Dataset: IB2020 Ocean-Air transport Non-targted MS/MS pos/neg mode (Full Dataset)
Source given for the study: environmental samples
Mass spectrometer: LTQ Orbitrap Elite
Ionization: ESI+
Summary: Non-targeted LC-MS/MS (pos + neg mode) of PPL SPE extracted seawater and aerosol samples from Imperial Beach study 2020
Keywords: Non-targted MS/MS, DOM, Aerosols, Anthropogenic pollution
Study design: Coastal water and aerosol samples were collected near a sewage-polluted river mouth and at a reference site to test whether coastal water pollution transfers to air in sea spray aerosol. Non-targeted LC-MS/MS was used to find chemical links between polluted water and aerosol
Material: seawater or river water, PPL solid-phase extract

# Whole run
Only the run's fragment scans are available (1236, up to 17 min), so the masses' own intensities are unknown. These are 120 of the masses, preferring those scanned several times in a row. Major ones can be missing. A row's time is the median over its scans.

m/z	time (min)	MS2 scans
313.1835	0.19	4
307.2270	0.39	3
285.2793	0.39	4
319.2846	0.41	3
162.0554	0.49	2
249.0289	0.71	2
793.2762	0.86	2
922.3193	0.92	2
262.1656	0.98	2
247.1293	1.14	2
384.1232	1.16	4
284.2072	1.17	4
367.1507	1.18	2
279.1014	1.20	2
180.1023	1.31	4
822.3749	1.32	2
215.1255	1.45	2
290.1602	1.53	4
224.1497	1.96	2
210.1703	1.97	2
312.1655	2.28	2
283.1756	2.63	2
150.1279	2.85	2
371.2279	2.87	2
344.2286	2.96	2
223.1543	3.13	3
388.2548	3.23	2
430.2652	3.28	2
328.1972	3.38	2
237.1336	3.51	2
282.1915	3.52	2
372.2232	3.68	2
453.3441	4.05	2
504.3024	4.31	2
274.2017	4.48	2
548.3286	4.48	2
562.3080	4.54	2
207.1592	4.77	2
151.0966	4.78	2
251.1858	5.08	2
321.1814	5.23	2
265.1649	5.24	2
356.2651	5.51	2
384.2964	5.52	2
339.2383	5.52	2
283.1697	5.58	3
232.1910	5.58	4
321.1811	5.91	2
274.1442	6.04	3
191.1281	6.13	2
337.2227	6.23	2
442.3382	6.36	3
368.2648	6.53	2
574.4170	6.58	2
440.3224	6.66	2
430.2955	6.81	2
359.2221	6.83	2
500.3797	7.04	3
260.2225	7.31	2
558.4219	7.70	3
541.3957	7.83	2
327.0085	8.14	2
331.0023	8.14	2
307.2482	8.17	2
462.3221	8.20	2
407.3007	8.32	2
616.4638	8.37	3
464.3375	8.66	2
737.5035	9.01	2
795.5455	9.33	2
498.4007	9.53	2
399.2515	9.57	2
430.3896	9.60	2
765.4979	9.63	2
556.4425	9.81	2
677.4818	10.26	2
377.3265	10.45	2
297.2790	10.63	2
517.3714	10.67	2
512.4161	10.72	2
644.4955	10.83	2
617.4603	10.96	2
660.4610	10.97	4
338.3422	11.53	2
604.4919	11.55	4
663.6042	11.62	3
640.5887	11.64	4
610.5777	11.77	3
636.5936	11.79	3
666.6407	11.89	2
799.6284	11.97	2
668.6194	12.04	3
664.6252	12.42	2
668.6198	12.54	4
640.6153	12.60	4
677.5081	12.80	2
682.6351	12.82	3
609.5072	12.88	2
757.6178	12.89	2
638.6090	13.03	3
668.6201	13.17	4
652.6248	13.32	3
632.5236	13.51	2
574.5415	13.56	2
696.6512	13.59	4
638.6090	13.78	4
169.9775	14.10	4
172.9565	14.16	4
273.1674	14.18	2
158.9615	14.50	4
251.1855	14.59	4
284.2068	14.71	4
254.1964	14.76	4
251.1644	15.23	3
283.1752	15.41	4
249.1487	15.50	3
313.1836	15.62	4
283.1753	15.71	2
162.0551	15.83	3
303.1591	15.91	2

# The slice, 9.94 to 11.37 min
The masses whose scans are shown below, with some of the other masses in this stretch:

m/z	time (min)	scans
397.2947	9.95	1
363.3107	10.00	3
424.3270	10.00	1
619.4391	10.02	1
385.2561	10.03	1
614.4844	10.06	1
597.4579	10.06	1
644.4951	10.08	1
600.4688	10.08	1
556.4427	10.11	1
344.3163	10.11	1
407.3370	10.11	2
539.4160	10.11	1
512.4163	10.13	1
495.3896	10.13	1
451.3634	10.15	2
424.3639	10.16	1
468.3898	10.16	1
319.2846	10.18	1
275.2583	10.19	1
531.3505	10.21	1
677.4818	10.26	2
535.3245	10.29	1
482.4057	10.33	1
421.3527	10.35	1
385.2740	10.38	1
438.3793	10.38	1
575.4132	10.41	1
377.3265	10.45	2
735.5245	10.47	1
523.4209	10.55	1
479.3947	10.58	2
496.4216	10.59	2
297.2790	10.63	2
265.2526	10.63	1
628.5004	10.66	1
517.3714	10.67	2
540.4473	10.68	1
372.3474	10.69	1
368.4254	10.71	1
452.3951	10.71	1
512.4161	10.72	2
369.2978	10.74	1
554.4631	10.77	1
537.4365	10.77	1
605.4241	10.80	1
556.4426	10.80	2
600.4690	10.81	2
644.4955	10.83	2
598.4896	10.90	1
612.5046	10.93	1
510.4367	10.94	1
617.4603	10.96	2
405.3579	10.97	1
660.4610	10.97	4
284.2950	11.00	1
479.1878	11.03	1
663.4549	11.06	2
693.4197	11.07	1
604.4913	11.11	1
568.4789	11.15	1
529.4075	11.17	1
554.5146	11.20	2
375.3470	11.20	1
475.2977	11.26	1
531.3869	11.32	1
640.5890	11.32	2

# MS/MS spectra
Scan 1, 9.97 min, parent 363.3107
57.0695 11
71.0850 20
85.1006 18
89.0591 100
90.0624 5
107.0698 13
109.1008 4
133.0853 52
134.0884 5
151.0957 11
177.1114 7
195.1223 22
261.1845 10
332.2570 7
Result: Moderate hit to 3,6,9,12-Tetraoxatetracosan-1-ol, CCCCCCCCCCCCOCCOCCOCCOCCO; C20H42O5 as [M+H]+. The formula is firmer than the structure. Branching and double-bond position are not determined by this spectrum.
Peak assignments:
  57.0695 C4H9+
  71.0850 C5H11+
  85.1006 C6H13+
  107.0698 C4H11O3+
  151.0957 C6H15O4+
  195.1223 C8H19O5+

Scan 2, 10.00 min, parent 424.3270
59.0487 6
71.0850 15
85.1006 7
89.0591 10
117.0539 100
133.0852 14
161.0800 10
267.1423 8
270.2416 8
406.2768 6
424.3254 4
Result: Tentatively CCCCCCCCCCOCCOCCOCCOCCOCC(=O)OC or a related isomer (C21H42O7, [M+NH4]+). Confidence 0.70.
Peak assignments:
  59.0487 C3H7O+
  71.0850 C5H11+
  85.1006 C6H13+
  89.0591 C4H9O2+
  117.0539 C5H9O3+
  133.0852 C6H13O3+
  161.0800 C7H13O4+
  267.1423 C11H23O7+
  424.3254 precursor

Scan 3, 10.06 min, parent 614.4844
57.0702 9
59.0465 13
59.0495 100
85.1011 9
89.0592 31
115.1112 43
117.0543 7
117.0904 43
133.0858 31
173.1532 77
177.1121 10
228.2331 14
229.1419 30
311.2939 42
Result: Ion C31H68NO10+, likely [M+NH4]+ of C31H64O10; structure open. Confidence 0.94. Likely class: Organooxygen compounds.
Peak assignments:
  57.0702 C4H9+
  59.0495 C3H7O+
  85.1011 C6H13+
  89.0592 C4H9O2+
  115.1112 C7H15O+
  117.0543 C5H9O3+
  117.0904 C6H13O2+
  133.0858 C6H13O3+
  173.1532 C10H21O2+
  177.1121 C8H17O4+
  229.1419 C12H21O4+
  311.2939 C20H39O2+

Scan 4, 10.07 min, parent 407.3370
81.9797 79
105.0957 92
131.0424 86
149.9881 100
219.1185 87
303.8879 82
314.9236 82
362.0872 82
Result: Ion formula probably C22H47O6+. This scan alone may not settle the call.

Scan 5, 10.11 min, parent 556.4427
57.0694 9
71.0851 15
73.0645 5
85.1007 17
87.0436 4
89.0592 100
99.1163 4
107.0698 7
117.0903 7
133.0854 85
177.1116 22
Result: Tentatively Octaethylene glycol monododecyl ether, CCCCCCCCCCCCOCCOCCOCCOCCOCCOCCOCCOCCO or a related isomer (C28H58O9, [M+NH4]+). Confidence 0.56.
Peak assignments:
  57.0694 C4H9+
  71.0851 C5H11+
  73.0645 C4H9O+
  85.1007 C6H13+
  87.0436 C4H7O2+
  89.0592 C4H9O2+
  99.1163 C7H15+
  107.0698 C4H11O3+
  117.0903 C6H13O2+
  133.0854 C6H13O3+
  177.1116 C8H17O4+

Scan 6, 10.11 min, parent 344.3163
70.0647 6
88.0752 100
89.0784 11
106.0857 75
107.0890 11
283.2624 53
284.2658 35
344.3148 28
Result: Tentatively N,N-bis(2-hydroxyethyl)hexadecanamide, CCCCCCCCCCCCCCCC(=O)N(CCO)CCO or a related isomer (C20H41NO3, [M+H]+). Confidence 0.52.
Peak assignments:
  70.0647 C4H8N+
  88.0752 C4H10NO+
  106.0857 C4H12NO2+
  283.2624 C18H35O2+ (C2H7NO lost)
  344.3148 precursor
Possible structures for C20H41NO3 [M+H]+ (probability):
  38% N,N-bis(2-hydroxyethyl)hexadecanamide, CCCCCCCCCCCCCCCC(=O)N(CCO)CCO
  4% 2-(2-hydroxyethylamino)ethyl hexadecanoate, CCCCCCCCCCCCCCCC(=O)OCCNCCO (in silico)
  58% not listed

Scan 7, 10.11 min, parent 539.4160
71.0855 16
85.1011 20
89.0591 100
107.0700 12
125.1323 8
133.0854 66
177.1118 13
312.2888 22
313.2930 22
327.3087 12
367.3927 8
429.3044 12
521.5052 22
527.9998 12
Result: Appears at about the same time as scan 5, and together they fit one molecule, C28H58O9, as [M+NH4]+ there and [M+H]+ here. So this ion is probably C28H59O9+.
Peak assignments:
  71.0855 C5H11+
  85.1011 C6H13+
  89.0591 C4H9O2+
  107.0700 C4H11O3+
  125.1323 C9H17+
  133.0854 C6H13O3+
  177.1118 C8H17O4+
  367.3927 C25H51O+
Possible structures for C28H58O9 [M+H]+ (probability):
  39% Octaethylene glycol monododecyl ether, CCCCCCCCCCCCOCCOCCOCCOCCOCCOCCOCCOCCO
  5% CCCCCCCOCCOCCOCCOCCOCCOCCOCCOCCOCCCCC
  3% CCCCCCOCCOCCOCCOCCOCCOCCOCCOCCOCCCCCC
  53% not listed

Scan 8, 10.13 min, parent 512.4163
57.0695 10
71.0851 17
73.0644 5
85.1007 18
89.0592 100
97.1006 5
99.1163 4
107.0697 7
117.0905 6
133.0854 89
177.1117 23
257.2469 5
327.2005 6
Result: Tentatively Dodecylheptaglycol, CCCCCCCCCCCCOCCOCCOCCOCCOCCOCCOCCO or a related isomer (C26H54O8, [M+NH4]+). Confidence 0.69.
Peak assignments:
  57.0695 C4H9+
  71.0851 C5H11+
  73.0644 C4H9O+
  85.1007 C6H13+
  89.0592 C4H9O2+
  97.1006 C7H13+
  99.1163 C7H15+
  107.0697 C4H11O3+
  117.0905 C6H13O2+
  133.0854 C6H13O3+
  177.1117 C8H17O4+
  257.2469 C16H33O2+
  327.2005 C14H31O8+

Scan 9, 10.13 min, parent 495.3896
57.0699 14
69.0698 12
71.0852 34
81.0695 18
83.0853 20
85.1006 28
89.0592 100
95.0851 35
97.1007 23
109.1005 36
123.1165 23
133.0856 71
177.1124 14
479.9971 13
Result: Appears at about the same time as scan 8, and together they fit one molecule, C26H54O8, as [M+NH4]+ there and [M+H]+ here. So this ion is probably C26H55O8+.
Peak assignments:
  57.0699 C4H9+
  69.0698 C5H9+
  71.0852 C5H11+
  81.0695 C6H9+
  83.0853 C6H11+
  85.1006 C6H13+
  89.0592 C4H9O2+
  95.0851 C7H11+
  97.1007 C7H13+
  109.1005 C8H13+
  123.1165 C9H15+
  133.0856 C6H13O3+
  177.1124 C8H17O4+
Possible structures for C26H54O8 [M+H]+ (probability):
  10% Dodecylheptaglycol, CCCCCCCCCCCCOCCOCCOCCOCCOCCOCCOCCO
  8% CCCCCCCCCCCCC(O)COCCOCCOCCOCCOCCOCCO
  82% not listed

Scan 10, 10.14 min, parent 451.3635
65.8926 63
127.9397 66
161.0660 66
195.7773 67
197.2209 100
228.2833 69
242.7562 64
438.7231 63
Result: The ion is C24H51O7+. This scan alone may not settle the call.

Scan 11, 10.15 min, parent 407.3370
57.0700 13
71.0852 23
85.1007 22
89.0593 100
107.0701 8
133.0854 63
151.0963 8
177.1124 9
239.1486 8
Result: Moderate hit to Laureth-5, CCCCCCCCCCCCOCCOCCOCCOCCOCCO; C22H46O6 as [M+H]+. The formula is firmer than the structure. Chain, branch and double-bond positions are not determined.
Peak assignments:
  57.0700 C4H9+
  71.0852 C5H11+
  85.1007 C6H13+
  151.0963 C6H15O4+
  239.1486 C10H23O6+

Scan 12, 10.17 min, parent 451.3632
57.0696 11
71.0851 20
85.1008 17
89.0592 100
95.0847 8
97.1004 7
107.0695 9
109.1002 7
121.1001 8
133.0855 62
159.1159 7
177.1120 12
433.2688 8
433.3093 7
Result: Ion C24H51O7+, likely [M+H]+ of C24H50O7; structure open. Confidence 0.92.
Peak assignments:
  57.0696 C4H9+
  71.0851 C5H11+
  85.1008 C6H13+
  95.0847 C7H11+
  97.1004 C7H13+
  107.0695 C4H11O3+
  109.1002 C8H13+
  121.1001 C9H13+
  159.1159 C12H15+

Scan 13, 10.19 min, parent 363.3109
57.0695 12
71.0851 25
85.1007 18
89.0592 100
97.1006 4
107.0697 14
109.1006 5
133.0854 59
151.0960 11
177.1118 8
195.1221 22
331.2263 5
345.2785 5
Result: Tentative: 3,6,9,12-Tetraoxatetracosan-1-ol (C20H42O5, [M+H]+), CCCCCCCCCCCCOCCOCCOCCOCCO, or a close isomer. Branching and double-bond position are not determined by this spectrum.
Peak assignments:
  57.0695 C4H9+
  71.0851 C5H11+
  85.1007 C6H13+
  97.1006 C7H13+
  107.0697 C4H11O3+
  151.0960 C6H15O4+
  195.1221 C8H19O5+

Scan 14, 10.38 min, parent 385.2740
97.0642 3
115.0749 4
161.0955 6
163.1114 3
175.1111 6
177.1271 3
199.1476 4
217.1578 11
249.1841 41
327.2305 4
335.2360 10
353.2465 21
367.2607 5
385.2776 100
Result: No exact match. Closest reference: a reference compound, CC(CCC(=O)O)C1CCC2C3=CC=C4CC(=O)CCC4(C)C3CCC21C ([M+H]+ 371.2581), shifted by +14.0157 (+CH2). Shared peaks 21, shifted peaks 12. That gives C25H36O3 ([M+H]+). Probably one more CH2 (methylated form or homolog); the site is not known. The link is tentative.
Peak assignments:
  97.0642 C6H9O+
  161.0955 C11H13O+
  163.1114 C11H15O+
  175.1111 C12H15O+
  177.1271 C12H17O+
  199.1476 C15H19+
  217.1578 C15H21O+
  249.1841 C16H25O2+
  327.2305 C22H31O2+ (C3H6O lost)
  335.2360 C24H31O+
  353.2465 C24H33O2+ (CH4O lost)
  367.2607 C25H35O2+ (H2O lost)

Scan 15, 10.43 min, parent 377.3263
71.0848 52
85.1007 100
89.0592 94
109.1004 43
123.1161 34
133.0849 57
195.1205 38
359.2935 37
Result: Ion C21H45O5+, likely [M+H]+ of C21H44O5; structure open. Confidence 0.88.
Peak assignments:
  71.0848 C5H11+
  85.1007 C6H13+
  109.1004 C8H13+
  123.1161 C9H15+
Possible structures for C21H44O5 [M+H]+ (probability):
  32% 2-[2-[2-(2-tridecoxyethoxy)ethoxy]ethoxy]ethanol, CCCCCCCCCCCCCOCCOCCOCCOCCO
  68% not listed

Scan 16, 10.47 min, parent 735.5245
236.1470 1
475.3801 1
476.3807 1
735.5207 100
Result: Ion formula probably C37H76NaO12+. Another ion of the same compound would help confirm this.

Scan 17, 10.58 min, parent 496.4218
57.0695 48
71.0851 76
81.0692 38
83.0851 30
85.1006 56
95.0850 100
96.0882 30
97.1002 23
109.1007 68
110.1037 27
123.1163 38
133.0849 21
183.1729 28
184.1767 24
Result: Tentatively 3,6,9,12,15,18-Hexaoxadotriacontan-1-ol, CCCCCCCCCCCCCCOCCOCCOCCOCCOCCOCCO or a related isomer (C26H54O7, [M+NH4]+). Confidence 0.54. Likely class: Organooxygen compounds. This scan alone may not settle the call.
Peak assignments:
  57.0695 C4H9+
  71.0851 C5H11+
  81.0692 C6H9+
  83.0851 C6H11+
  85.1006 C6H13+
  95.0850 C7H11+
  97.1002 C7H13+
  109.1007 C8H13+
  123.1163 C9H15+
  183.1729 C12H23O+

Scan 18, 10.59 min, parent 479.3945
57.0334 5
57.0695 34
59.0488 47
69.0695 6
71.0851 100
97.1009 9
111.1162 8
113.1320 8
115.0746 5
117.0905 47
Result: Comes out with scan 17, and the two masses fit one molecule, C26H54O7, as [M+NH4]+ there and [M+H]+ here. The ion is then C26H55O7+.
Peak assignments:
  57.0334 C3H5O+
  57.0695 C4H9+
  59.0488 C3H7O+
  69.0695 C5H9+
  71.0851 C5H11+
  97.1009 C7H13+
  111.1162 C8H15+
  113.1320 C8H17+
  115.0746 C6H11O2+
  117.0905 C6H13O2+
Possible structures for C26H54O7 [M+H]+ (probability):
  10% CCCCCCCCOCC(C)OCC(C)OCC(C)OCC(C)OCC(C)OCC(C)O (in silico)
  7% CCCCC(CC)COCC(C)OCC(C)OCC(C)OCC(C)OCC(C)OCC(C)O (in silico)
  5% CCCCCCCCOC(C)COC(C)COC(C)COC(C)COC(C)COC(C)CO
  78% not listed

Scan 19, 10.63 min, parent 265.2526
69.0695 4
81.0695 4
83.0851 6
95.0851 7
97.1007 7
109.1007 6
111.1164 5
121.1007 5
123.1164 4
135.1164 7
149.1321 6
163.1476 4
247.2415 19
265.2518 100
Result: The ion is C18H33O+. Confidence 1.00.
Peak assignments:
  69.0695 C5H9+
  81.0695 C6H9+
  83.0851 C6H11+
  95.0851 C7H11+
  97.1007 C7H13+
  109.1007 C8H13+
  111.1164 C8H15+
  121.1007 C9H13+
  123.1164 C9H15+
  135.1164 C10H15+
  149.1321 C11H17+
  163.1476 C12H19+
  247.2415 C18H31+ (H2O lost)
  265.2518 precursor

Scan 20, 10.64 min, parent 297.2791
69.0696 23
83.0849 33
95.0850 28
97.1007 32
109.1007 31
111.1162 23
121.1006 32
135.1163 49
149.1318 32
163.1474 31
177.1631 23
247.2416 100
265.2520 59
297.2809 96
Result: Ion C19H37O2+, likely [M+H]+ of C19H36O2; structure open. Confidence 0.83.
Peak assignments:
  69.0696 C5H9+
  83.0849 C6H11+
  95.0850 C7H11+
  97.1007 C7H13+
  109.1007 C8H13+
  111.1162 C8H15+
  121.1006 C9H13+
  135.1163 C10H15+
  149.1318 C11H17+
  163.1474 C12H19+
  247.2416 C18H31+
  265.2520 C18H33O+ (CH4O lost)
  297.2809 precursor

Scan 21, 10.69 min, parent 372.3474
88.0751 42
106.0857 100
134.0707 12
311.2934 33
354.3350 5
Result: Likely N,N-bis(2-hydroxyethyl)octadecanamide, CCCCCCCCCCCCCCCCCC(=O)N(CCO)CCO or a close isomer (C22H45NO3, [M+H]+). Confidence 0.75. Likely class: Fatty Acyls.
Peak assignments:
  88.0751 C4H10NO+
  106.0857 C4H12NO2+
  311.2934 C20H39O2+ (C2H7NO lost)
  354.3350 C22H44NO2+ (H2O lost)

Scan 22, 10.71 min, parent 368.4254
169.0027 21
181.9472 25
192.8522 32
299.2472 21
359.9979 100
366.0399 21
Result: Ion formula probably C25H54N+.

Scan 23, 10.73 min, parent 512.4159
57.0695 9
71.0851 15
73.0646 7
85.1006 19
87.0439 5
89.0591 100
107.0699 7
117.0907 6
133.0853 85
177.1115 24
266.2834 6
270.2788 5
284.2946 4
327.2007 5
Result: Tentatively Dodecylheptaglycol, CCCCCCCCCCCCOCCOCCOCCOCCOCCOCCOCCO or a related isomer (C26H54O8, [M+NH4]+). Confidence 0.68.
Peak assignments:
  57.0695 C4H9+
  71.0851 C5H11+
  73.0646 C4H9O+
  85.1006 C6H13+
  87.0439 C4H7O2+
  89.0591 C4H9O2+
  107.0699 C4H11O3+
  117.0907 C6H13O2+
  133.0853 C6H13O3+
  177.1115 C8H17O4+
  266.2834 C18H36N+
  270.2788 C17H36NO+
  327.2007 C14H31O8+

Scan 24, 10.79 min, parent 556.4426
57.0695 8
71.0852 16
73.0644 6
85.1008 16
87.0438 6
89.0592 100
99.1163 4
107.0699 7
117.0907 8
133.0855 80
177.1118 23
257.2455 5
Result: Tentatively Octaethylene glycol monododecyl ether, CCCCCCCCCCCCOCCOCCOCCOCCOCCOCCOCCOCCO or a related isomer (C28H58O9, [M+NH4]+). Confidence 0.56. Likely class: Organooxygen compounds.
Peak assignments:
  57.0695 C4H9+
  71.0852 C5H11+
  73.0644 C4H9O+
  85.1008 C6H13+
  87.0438 C4H7O2+
  89.0592 C4H9O2+
  99.1163 C7H15+
  107.0699 C4H11O3+
  117.0907 C6H13O2+
  133.0855 C6H13O3+
  177.1118 C8H17O4+

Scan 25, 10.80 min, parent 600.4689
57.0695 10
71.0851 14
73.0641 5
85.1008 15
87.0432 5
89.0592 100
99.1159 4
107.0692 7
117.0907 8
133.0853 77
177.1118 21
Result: Polidocanol, C30H62O10, [M+NH4]+, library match (level 2). SMILES CCCCCCCCCCCCOCCOCCOCCOCCOCCOCCOCCOCCOCCO The spectrum does not place double bonds or branches.
Peak assignments:
  57.0695 C4H9+
  71.0851 C5H11+
  73.0641 C4H9O+
  85.1008 C6H13+
  89.0592 C4H9O2+
  117.0907 C6H13O2+
  133.0853 C6H13O3+
  177.1118 C8H17O4+

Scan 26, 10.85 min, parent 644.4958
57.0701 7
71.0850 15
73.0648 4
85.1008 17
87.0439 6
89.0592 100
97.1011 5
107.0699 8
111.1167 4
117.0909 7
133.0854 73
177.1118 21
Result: Tentatively CCCCCCCCCCCCOCCOCCOCCOCCOCCOCCOCCOCCOCCOCCO or a related isomer (C32H66O11, [M+NH4]+). Confidence 0.52.
Peak assignments:
  57.0701 C4H9+
  71.0850 C5H11+
  73.0648 C4H9O+
  85.1008 C6H13+
  87.0439 C4H7O2+
  89.0592 C4H9O2+
  97.1011 C7H13+
  107.0699 C4H11O3+
  111.1167 C8H15+
  117.0909 C6H13O2+
  133.0854 C6H13O3+
  177.1118 C8H17O4+

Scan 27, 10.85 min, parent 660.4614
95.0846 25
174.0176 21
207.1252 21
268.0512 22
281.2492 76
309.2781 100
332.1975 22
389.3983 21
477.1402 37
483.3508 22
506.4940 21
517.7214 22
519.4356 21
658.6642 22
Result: Ion C35H67NO8P+, likely [M+H]+ of C35H66NO8P; structure open.

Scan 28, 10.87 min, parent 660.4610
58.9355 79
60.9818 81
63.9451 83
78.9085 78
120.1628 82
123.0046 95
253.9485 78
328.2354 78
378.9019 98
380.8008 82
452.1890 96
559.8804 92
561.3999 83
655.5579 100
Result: Ion formula probably C35H67NO8P+. Much of the strong signal is not assigned to this ion.

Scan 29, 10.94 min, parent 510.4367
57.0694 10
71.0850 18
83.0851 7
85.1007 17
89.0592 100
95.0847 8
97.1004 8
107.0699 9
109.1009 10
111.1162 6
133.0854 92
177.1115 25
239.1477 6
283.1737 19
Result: Ion C27H60NO7+, likely [M+NH4]+ of C27H56O7; structure open. Confidence 0.94. Likely class: Organooxygen compounds.
Peak assignments:
  57.0694 C4H9+
  71.0850 C5H11+
  83.0851 C6H11+
  85.1007 C6H13+
  95.0847 C7H11+
  97.1004 C7H13+
  107.0699 C4H11O3+
  109.1009 C8H13+
  111.1162 C8H15+
  239.1477 C10H23O6+
  283.1737 C12H27O7+
Possible structures for C27H56O7 [M+NH4]+ (probability):
  50% CCCCCCCCCCCCCCCOCCOCCOCCOCCOCCOCCO
  50% not listed

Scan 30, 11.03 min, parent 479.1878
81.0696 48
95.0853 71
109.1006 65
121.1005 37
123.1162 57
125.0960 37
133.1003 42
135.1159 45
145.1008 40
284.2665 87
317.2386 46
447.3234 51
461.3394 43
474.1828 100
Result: Small ions: 145.1008 C11H13+, 135.1159 C10H15+, 133.1003 C10H13+, 125.0960 C8H13O+, 123.1162 C9H15+, 121.1005 C9H13+, 109.1006 C8H13+, 95.0853 C7H11+, 81.0696 C6H9+.

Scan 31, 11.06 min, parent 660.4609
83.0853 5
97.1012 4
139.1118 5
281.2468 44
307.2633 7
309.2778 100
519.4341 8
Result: Ion formula probably C35H67NO8P+. Confidence 0.58.
Peak assignments:
  83.0853 C6H11+
  97.1012 C7H13+
  139.1118 C9H15O+
  281.2468 C18H33O2+
  309.2778 C20H37O2+

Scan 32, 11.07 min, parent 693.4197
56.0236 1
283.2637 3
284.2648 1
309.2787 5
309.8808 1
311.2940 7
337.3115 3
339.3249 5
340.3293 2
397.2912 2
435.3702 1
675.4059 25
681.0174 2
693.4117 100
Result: Ion formula probably C36H62NaO11+. Confidence 0.80.
Peak assignments:
  309.2787 C20H37O2+
  311.2940 C20H39O2+
  339.3249 C22H43O2+
  397.2912 C21H42NaO5+
  675.4059 C36H60NaO10+ (H2O lost)
  693.4117 precursor

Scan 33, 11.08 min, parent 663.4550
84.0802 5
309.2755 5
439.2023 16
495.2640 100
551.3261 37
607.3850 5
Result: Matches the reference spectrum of Tris(2,4-di-tert-butylphenyl)phosphate. Formula C42H63O4P, ion [M+H]+, structure CC(C)(C)c1ccc(OP(=O)(Oc2ccc(C(C)(C)C)cc2C(C)(C)C)Oc2ccc(C(C)(C)C)cc2C(C)(C)C)c(C(C)(C)C)c1.
Peak assignments:
  439.2023 C26H32O4P+
  495.2640 C30H40O4P+
  551.3261 C34H48O4P+

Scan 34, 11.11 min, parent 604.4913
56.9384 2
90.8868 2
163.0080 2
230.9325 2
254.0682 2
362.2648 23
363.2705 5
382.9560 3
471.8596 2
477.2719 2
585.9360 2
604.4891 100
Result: Ion C35H67NNaO5+, likely [M+Na]+ of C35H67NO5; structure open. This scan alone may not settle the call. Confidence 0.91.
Peak assignments:
  362.2648 C20H37NNaO3+
  604.4891 precursor
Possible structures for C35H67NO5 [M+Na]+ (probability):
  17% 2-(9-pentadecanoyloxyoctadecanoylamino)acetic acid, CCCCCCCCCCCCCCC(=O)OC(CCCCCCCCC)CCCCCCCC(=O)NCC(=O)O
  3% CCCCCCCCCCCCCCCC(CC(=O)NCC(=O)O)OC(=O)CCCCCCCCCCCC(C)C (in silico)
  3% COC(=O)CNC(=O)CC(CCCCCCCCCCCC(C)C)OC(=O)CCCCCCCCCCCC(C)C (in silico)
  77% not listed

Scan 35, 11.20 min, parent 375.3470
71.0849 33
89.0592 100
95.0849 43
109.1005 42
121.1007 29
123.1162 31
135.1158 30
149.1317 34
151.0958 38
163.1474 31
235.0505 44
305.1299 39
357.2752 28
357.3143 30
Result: Ion C22H47O4+, likely [M+H]+ of C22H46O4; structure open. Confidence 0.90.
Peak assignments:
  71.0849 C5H11+
  95.0849 C7H11+
  109.1005 C8H13+
  121.1007 C9H13+
  123.1162 C9H15+
  135.1158 C10H15+
  149.1317 C11H17+
  151.0958 C6H15O4+
  163.1474 C12H19+
Possible structures for C22H46O4 [M+H]+ (probability):
  46% 2-[2-(2-hexadecoxyethoxy)ethoxy]ethanol, CCCCCCCCCCCCCCCCOCCOCCOCCO
  54% not listed

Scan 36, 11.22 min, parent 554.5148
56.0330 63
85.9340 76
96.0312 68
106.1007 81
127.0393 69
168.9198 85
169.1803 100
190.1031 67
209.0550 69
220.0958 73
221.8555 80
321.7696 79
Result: Ion formula probably C34H68NO4+.

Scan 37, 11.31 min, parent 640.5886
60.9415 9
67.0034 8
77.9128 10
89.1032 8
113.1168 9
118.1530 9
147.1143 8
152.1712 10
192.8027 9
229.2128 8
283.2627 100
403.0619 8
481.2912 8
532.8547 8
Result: Ion formula probably C39H78NO5+. Confidence 0.81.
Peak assignments:
  283.2627 C18H35O2+

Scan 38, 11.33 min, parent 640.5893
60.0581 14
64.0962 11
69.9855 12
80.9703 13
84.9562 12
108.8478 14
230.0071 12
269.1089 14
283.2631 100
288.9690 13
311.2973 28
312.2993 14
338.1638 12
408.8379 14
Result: Ion formula probably C39H78NO5+.

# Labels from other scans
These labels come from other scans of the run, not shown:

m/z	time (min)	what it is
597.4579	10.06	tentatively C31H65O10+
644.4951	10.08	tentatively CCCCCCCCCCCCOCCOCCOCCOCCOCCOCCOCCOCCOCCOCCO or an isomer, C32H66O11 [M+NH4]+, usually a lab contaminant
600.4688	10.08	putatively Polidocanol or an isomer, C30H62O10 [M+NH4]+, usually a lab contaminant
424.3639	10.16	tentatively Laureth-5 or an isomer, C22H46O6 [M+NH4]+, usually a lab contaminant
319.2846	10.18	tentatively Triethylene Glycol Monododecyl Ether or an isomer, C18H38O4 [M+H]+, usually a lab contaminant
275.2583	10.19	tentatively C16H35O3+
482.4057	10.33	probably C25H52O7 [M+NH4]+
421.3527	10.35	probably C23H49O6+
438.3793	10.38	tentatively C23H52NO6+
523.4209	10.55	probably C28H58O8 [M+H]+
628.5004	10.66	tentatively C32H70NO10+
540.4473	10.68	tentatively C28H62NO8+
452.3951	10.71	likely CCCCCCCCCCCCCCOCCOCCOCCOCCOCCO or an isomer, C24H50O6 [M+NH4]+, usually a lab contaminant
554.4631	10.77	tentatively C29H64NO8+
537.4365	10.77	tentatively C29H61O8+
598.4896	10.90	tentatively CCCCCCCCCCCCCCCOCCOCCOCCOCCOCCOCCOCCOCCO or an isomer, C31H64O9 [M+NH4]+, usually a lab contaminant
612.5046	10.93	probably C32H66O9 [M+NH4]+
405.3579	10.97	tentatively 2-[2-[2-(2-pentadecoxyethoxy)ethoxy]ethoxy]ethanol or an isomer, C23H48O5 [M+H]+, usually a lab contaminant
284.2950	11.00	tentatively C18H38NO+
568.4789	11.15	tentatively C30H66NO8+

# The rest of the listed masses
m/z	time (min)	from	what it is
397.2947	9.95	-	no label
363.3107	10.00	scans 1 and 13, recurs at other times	tentatively 3,6,9,12-Tetraoxatetracosan-1-ol or an isomer, C20H42O5 [M+H]+, usually a lab contaminant (perhaps background, or a peak's tail)
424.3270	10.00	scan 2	tentatively CCCCCCCCCCOCCOCCOCCOCCOCC(=O)OC or an isomer, C21H42O7 [M+NH4]+, usually a lab contaminant
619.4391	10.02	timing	probably [M+Na]+ of the molecule that gives 614.4844 (C31H64O10)
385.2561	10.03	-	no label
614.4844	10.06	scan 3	probably C31H64O10 [M+NH4]+
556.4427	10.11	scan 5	tentatively Octaethylene glycol monododecyl ether or an isomer, C28H58O9 [M+NH4]+, usually a lab contaminant
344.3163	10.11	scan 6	tentatively N,N-bis(2-hydroxyethyl)hexadecanamide or an isomer, C20H41NO3 [M+H]+, usually a lab contaminant
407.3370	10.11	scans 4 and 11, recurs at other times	tentatively Laureth-5 or an isomer, C22H46O6 [M+H]+, usually a lab contaminant (perhaps background, or a peak's tail)
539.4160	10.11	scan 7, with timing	probably [M+H]+ of the molecule that gives 556.4427 (tentatively Octaethylene glycol monododecyl ether or an isomer), usually a lab contaminant
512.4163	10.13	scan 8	tentatively Dodecylheptaglycol or an isomer, C26H54O8 [M+NH4]+, usually a lab contaminant
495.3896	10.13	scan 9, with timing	probably [M+H]+ of the molecule that gives 512.4163 (tentatively Dodecylheptaglycol or an isomer), usually a lab contaminant
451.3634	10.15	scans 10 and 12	probably C24H50O7 [M+H]+
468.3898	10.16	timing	probably [M+NH4]+ of the molecule that gives 451.3634 (C24H50O7)
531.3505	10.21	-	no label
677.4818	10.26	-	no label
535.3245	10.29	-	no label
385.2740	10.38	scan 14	probably C25H36O3 [M+H]+
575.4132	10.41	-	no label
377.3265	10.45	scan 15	probably C21H44O5 [M+H]+
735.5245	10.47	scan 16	tentatively C37H76NaO12+
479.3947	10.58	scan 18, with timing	probably [M+H]+ of the molecule that gives 496.4216 (tentatively 3,6,9,12,15,18-Hexaoxadotriacontan-1-ol or an isomer), usually a lab contaminant
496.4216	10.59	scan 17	tentatively 3,6,9,12,15,18-Hexaoxadotriacontan-1-ol or an isomer, C26H54O7 [M+NH4]+, usually a lab contaminant
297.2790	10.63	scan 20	probably C19H36O2 [M+H]+
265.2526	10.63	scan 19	C18H33O+
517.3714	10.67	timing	probably [M+Na]+ of the molecule that gives 512.4161 (tentatively Dodecylheptaglycol or an isomer), usually a lab contaminant
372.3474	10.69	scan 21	likely N,N-bis(2-hydroxyethyl)octadecanamide or an isomer, C22H45NO3 [M+H]+, usually a lab contaminant
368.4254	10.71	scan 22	tentatively C25H54N+
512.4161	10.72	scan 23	tentatively Dodecylheptaglycol or an isomer, C26H54O8 [M+NH4]+, usually a lab contaminant
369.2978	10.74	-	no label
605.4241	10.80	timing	probably [M+Na]+ of the molecule that gives 600.4690 (putatively Polidocanol or an isomer), usually a lab contaminant
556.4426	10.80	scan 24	tentatively Octaethylene glycol monododecyl ether or an isomer, C28H58O9 [M+NH4]+, usually a lab contaminant
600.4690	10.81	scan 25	putatively Polidocanol or an isomer, C30H62O10 [M+NH4]+, usually a lab contaminant
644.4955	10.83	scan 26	tentatively CCCCCCCCCCCCOCCOCCOCCOCCOCCOCCOCCOCCOCCOCCO or an isomer, C32H66O11 [M+NH4]+, usually a lab contaminant
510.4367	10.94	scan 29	probably C27H56O7 [M+NH4]+
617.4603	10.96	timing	probably [M+Na]+ of the molecule that gives 612.5046 (C32H66O9)
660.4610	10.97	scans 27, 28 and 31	probably C35H66NO8P [M+H]+
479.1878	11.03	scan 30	no label
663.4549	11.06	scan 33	putatively Tris(2,4-di-tert-butylphenyl)phosphate, C42H63O4P [M+H]+, usually a lab contaminant
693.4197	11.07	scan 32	tentatively C36H62NaO11+
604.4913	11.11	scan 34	probably C35H67NO5 [M+Na]+
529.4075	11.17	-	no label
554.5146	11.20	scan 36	tentatively C34H68NO4+
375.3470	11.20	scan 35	probably C22H46O4 [M+H]+
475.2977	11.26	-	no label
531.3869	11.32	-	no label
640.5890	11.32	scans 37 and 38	tentatively C39H78NO5+

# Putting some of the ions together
- At 10.06 min, 2 masses probably come from one molecule, C31H64O10: 614.4844 [M+NH4]+ and 619.4391 [M+Na]+.
- At 10.11 min, 2 masses probably come from one molecule, tentatively Octaethylene glycol monododecyl ether or an isomer (C28H58O9), usually a lab contaminant: 556.4427 [M+NH4]+ and 539.4160 [M+H]+.
- At 10.13 min, 2 masses probably come from one molecule, tentatively Dodecylheptaglycol or an isomer (C26H54O8), usually a lab contaminant: 512.4163 [M+NH4]+ and 495.3896 [M+H]+.
- At 10.15 min, 2 masses probably come from one molecule, C24H50O7: 451.3634 [M+H]+ and 468.3898 [M+NH4]+.
- At 10.59 min, 2 masses probably come from one molecule, tentatively 3,6,9,12,15,18-Hexaoxadotriacontan-1-ol or an isomer (C26H54O7), usually a lab contaminant: 496.4216 [M+NH4]+ and 479.3947 [M+H]+.
- At 10.72 min, 2 masses probably come from one molecule, tentatively Dodecylheptaglycol or an isomer (C26H54O8), usually a lab contaminant: 512.4161 [M+NH4]+ and 517.3714 [M+Na]+.
- At 10.81 min, 2 masses probably come from one molecule, putatively Polidocanol or an isomer (C30H62O10), usually a lab contaminant: 600.4690 [M+NH4]+ and 605.4241 [M+Na]+.
- At 10.93 min, 2 masses probably come from one molecule, C32H66O9: 612.5046 [M+NH4]+ and 617.4603 [M+Na]+.